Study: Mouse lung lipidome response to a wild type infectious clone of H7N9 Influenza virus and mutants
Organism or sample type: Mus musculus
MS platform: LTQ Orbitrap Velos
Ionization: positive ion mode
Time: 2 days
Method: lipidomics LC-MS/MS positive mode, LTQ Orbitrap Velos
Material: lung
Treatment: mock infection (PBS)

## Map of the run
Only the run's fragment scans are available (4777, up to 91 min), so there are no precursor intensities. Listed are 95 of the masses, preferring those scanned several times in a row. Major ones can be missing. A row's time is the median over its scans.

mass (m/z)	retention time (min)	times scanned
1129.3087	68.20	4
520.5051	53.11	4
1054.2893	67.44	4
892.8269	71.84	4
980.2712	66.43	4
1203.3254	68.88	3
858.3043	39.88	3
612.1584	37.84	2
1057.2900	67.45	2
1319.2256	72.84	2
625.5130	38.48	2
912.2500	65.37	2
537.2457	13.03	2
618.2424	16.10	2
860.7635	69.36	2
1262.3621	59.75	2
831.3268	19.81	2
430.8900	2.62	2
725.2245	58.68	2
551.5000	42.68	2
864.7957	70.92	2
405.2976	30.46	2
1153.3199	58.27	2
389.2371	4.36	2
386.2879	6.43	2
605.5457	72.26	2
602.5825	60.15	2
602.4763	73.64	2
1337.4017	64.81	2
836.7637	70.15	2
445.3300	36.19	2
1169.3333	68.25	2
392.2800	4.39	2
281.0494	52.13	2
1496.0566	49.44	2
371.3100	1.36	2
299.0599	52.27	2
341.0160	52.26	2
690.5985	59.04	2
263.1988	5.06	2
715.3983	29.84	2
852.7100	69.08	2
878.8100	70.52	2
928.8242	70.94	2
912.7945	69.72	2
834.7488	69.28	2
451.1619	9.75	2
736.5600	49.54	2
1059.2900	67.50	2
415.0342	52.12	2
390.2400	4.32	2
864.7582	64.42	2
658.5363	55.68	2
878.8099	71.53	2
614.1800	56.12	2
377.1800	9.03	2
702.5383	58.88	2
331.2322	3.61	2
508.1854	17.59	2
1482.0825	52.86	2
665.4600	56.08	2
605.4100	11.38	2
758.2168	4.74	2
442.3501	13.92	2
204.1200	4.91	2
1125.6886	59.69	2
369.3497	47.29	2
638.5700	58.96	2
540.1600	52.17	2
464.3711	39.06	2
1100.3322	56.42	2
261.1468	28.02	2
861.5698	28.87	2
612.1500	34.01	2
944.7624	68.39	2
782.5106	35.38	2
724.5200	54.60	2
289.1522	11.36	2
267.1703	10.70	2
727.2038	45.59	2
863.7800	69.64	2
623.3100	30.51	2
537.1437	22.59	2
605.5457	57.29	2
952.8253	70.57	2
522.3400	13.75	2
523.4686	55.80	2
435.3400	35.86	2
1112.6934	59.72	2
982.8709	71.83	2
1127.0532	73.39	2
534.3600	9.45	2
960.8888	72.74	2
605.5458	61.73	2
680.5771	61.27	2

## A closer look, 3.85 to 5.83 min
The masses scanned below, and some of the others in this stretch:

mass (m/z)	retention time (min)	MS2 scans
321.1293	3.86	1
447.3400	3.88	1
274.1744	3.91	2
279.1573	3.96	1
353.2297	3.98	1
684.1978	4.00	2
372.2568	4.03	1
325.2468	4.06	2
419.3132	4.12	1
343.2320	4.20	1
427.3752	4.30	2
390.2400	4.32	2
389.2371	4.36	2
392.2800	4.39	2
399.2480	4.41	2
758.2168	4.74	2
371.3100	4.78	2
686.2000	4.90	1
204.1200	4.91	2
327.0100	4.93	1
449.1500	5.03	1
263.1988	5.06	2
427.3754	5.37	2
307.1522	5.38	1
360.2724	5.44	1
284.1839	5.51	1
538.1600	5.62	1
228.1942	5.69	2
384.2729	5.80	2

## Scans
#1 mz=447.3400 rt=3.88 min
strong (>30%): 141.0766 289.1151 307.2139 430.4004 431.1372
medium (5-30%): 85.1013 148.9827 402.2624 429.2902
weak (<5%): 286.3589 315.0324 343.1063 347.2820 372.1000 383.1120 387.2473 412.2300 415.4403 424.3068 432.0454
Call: Low-mass fragments fit 141.0766 C5H9N4O+, 85.1013 C6H13+.

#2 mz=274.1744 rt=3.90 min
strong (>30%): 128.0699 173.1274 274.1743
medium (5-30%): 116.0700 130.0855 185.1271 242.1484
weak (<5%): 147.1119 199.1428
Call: Best ion formula, uncertain: C12H24N3O4+.
Peak formulas, by exact mass: 116.0700 = C5H10NO2+; 128.0699 = C6H10NO2+; 130.0855 = C6H12NO2+; 173.1274 = C8H17N2O2+; 185.1271 = C9H17N2O2+; 242.1484 = C11H20N3O3+; 274.1743 = C12H24N3O4+ precursor

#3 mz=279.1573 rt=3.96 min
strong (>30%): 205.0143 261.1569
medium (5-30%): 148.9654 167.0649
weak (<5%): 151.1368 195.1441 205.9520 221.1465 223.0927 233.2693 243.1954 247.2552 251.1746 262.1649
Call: Composition C16H23O4+; not identified further. A better scan would help confirm this. Some main peaks are unassigned, so the spectrum may be mixed.

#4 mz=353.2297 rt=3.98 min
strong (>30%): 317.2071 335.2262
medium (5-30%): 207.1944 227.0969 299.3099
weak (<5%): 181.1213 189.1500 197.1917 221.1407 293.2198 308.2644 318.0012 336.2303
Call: Likely formula C20H32O5 ([M+H]+, ion C20H33O5+). Some main peaks are unassigned, so the spectrum may be mixed.

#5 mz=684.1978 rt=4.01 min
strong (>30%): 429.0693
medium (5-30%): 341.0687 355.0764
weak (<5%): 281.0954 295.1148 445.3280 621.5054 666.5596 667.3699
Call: Likely siloxane background ion. A better scan would help confirm this.

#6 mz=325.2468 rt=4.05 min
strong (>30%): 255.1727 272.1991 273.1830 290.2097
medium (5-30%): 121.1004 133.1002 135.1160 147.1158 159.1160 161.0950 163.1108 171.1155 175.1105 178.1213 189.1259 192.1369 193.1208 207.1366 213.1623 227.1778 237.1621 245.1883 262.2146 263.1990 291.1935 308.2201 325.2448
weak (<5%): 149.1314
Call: Best ion formula, uncertain: C18H33N2O3+. The call may need more than this one scan.
Peak formulas, by exact mass: 121.1004 = C9H13+; 133.1002 = C10H13+; 135.1160 = C10H15+; 147.1158 = C11H15+; 149.1314 = C11H17+; 159.1160 = C12H15+; 161.0950 = C11H13O+; 163.1108 = C11H15O+; 171.1155 = C13H15+; 175.1105 = C12H15O+; 178.1213 = C11H16NO+; 192.1369 = C12H18NO+; 193.1208 = C12H17O2+; 207.1366 = C13H19O2+; 213.1623 = C16H21+; 227.1778 = C17H23+; 245.1883 = C17H25O+; 262.2146 = C17H28NO+; 263.1990 = C17H27O2+; 272.1991 = C18H26NO+; 290.2097 = C18H28NO2+; 308.2201 = C18H30NO3+; 325.2448 = C18H33N2O3+ precursor

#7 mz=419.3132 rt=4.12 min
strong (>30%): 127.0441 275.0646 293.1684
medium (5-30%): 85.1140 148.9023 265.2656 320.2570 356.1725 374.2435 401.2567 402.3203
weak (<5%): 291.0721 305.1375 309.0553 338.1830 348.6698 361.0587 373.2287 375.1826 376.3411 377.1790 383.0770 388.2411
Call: Best ion formula, uncertain: C26H43O4+. A better scan would help confirm this. Some main peaks are unassigned, so the spectrum may be mixed.

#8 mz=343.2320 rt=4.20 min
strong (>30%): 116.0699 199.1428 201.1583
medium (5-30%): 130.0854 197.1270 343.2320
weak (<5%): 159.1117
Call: Low-mass fragments fit 130.0854 C6H12NO2+, 116.0699 C5H10NO2+. Candidate ion formulas, none certain: C16H31N4O4+ 0.50.

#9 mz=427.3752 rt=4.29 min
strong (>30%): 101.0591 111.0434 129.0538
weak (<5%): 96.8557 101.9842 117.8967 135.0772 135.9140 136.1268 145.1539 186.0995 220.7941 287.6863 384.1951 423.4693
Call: Likely formula C26H50O4 ([M+H]+, ion C26H51O4+). Class: Fatty Acyls.
Chance of each structure for C26H50O4 [M+H]+: bis(8-methylnonyl) hexanedioate, CC(C)CCCCCCCOC(=O)CCCCC(=O)OCCCCCCCC(C)C (0.21); didecyl hexanedioate, CCCCCCCCCCOC(=O)CCCCC(=O)OCCCCCCCCCC (0.08); bis(5-methyl-2-propan-2-ylhexyl) hexanedioate, CC(C)CCC(COC(=O)CCCCC(=O)OCC(CCC(C)C)C(C)C)C(C)C (0.03); something else (0.68)
Peak formulas, by exact mass: 101.0591 = C5H9O2+; 111.0434 = C6H7O2+; 129.0538 = C6H9O3+

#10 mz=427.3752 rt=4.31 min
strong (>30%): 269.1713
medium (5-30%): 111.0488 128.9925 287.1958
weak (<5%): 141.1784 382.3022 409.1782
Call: Composition C26H51O4+; not identified further. A better scan would help confirm this. Some main peaks are unassigned, so the spectrum may be mixed.

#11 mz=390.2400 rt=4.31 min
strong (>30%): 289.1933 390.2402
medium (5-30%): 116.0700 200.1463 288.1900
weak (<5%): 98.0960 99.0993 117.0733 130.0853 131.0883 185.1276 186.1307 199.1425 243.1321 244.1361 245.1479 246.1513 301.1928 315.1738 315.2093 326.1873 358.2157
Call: Low-mass fragments fit 130.0853 C6H12NO2+, 116.0700 C5H10NO2+.

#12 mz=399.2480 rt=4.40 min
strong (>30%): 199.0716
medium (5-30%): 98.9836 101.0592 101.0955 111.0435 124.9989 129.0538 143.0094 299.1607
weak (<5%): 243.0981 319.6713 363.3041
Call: Likely Tri(butoxyethyl)phosphate, CCCCOCCOP(=O)(OCCOCCCC)OCCOCCCC or a close isomer (C18H39O7P, [M+H]+). Class: Organic phosphoric acids and derivatives.
Chance of each structure for C18H39O7P [M+H]+: Tri(butoxyethyl)phosphate, CCCCOCCOP(=O)(OCCOCCCC)OCCOCCCC (0.45); something else (0.55)
Peak formulas, by exact mass: 98.9836 = H4O4P+; 101.0592 = C5H9O2+; 101.0955 = C6H13O+; 111.0435 = C6H7O2+; 124.9989 = C2H6O4P+; 129.0538 = C6H9O3+; 143.0094 = C2H8O5P+; 199.0716 = C6H16O5P+; 299.1607 = C12H28O6P+

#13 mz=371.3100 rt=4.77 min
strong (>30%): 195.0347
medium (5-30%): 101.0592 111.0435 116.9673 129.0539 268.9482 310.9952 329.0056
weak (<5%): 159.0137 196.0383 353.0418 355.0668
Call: Low-mass fragments fit 129.0539 C6H9O3+, 111.0435 C6H7O2+, 101.0592 C5H9O2+.

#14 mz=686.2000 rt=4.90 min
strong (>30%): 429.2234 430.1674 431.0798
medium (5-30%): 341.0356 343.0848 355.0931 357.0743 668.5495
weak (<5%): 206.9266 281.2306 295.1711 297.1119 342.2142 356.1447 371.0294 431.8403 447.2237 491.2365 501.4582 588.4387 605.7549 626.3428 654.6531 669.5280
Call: Candidate ion formulas, none certain: C31H37NNaO15+ 0.36.

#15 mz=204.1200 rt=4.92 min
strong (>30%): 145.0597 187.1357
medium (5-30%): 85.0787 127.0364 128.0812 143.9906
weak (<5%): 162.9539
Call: Low-mass fragments fit 145.0597 C5H9N2O3+, 128.0812 C5H10N3O+.

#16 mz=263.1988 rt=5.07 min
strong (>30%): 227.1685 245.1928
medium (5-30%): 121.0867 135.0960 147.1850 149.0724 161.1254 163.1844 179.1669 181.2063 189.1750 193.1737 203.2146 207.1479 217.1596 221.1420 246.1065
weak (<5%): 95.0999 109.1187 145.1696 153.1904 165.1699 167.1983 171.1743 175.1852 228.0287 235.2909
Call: Composition C17H27O2+; not identified further. A better scan would help confirm this. Some main peaks are unassigned, so the spectrum may be mixed.

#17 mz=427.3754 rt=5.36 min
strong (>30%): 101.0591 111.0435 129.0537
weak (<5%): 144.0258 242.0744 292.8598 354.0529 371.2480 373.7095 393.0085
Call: Likely formula C26H50O4 ([M+H]+, ion C26H51O4+).
Chance of each structure for C26H50O4 [M+H]+: bis(8-methylnonyl) hexanedioate, CC(C)CCCCCCCOC(=O)CCCCC(=O)OCCCCCCCC(C)C (0.21); didecyl hexanedioate, CCCCCCCCCCOC(=O)CCCCC(=O)OCCCCCCCCCC (0.08); bis(5-methyl-2-propan-2-ylhexyl) hexanedioate, CC(C)CCC(COC(=O)CCCCC(=O)OCC(CCC(C)C)C(C)C)C(C)C (0.03); something else (0.68)
Peak formulas, by exact mass: 101.0591 = C5H9O2+; 111.0435 = C6H7O2+; 129.0537 = C6H9O3+

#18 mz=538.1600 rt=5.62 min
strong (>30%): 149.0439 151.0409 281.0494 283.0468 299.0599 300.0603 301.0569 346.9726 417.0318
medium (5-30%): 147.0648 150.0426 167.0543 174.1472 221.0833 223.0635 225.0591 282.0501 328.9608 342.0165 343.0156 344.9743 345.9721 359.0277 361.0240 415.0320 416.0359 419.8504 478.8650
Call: Low-mass fragments fit 149.0439 C5H9O5+.

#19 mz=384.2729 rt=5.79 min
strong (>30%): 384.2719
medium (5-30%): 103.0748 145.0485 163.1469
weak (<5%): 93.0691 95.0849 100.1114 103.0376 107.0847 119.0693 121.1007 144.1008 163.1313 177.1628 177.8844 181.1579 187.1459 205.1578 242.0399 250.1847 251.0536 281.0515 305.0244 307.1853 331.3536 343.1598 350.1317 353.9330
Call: Low-mass fragments fit 163.1469 C12H19+, 144.1008 C7H14NO2+, 121.1007 C9H13+, 119.0693 C5H11O3+, 107.0847 C8H11+, 103.0748 C5H11O2+, 100.1114 C6H14N+, 95.0849 C7H11+, 93.0691 C7H9+. Candidate ion formulas, none certain: C21H38NO5+ 0.33.

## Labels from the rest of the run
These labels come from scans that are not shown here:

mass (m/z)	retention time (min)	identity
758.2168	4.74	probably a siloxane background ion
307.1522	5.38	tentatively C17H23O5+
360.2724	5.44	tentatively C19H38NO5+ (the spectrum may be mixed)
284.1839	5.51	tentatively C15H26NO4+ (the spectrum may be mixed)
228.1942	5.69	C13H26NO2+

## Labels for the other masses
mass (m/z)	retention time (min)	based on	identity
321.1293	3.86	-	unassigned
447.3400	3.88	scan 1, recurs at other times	unassigned (perhaps background, or a peak's tail)
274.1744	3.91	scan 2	tentatively C12H24N3O4+
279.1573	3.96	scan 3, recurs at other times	probably C16H23O4+ (the spectrum may be mixed) (perhaps background, or a peak's tail)
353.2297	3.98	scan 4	probably C20H32O5 [M+H]+ (the spectrum may be mixed)
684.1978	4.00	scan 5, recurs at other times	probably a siloxane background ion (perhaps background, or a peak's tail)
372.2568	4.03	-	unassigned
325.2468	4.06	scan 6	tentatively C18H33N2O3+
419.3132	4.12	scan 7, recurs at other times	tentatively C26H43O4+ (the spectrum may be mixed) (perhaps background, or a peak's tail)
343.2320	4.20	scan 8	unassigned
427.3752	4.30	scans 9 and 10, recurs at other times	probably C26H50O4 [M+H]+ (perhaps background, or a peak's tail)
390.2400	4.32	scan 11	unassigned
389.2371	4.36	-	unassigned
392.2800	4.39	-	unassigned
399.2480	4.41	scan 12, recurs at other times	likely Tri(butoxyethyl)phosphate or an isomer, C18H39O7P [M+H]+, usually a lab contaminant (perhaps background, or a peak's tail)
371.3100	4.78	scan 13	unassigned
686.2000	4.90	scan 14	unassigned
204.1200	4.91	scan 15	unassigned
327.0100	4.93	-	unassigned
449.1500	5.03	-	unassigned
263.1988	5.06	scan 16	probably C17H27O2+ (the spectrum may be mixed)
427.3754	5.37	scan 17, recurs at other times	probably C26H50O4 [M+H]+ (perhaps background, or a peak's tail)
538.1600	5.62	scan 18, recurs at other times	unassigned (perhaps background, or a peak's tail)
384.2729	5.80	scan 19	unassigned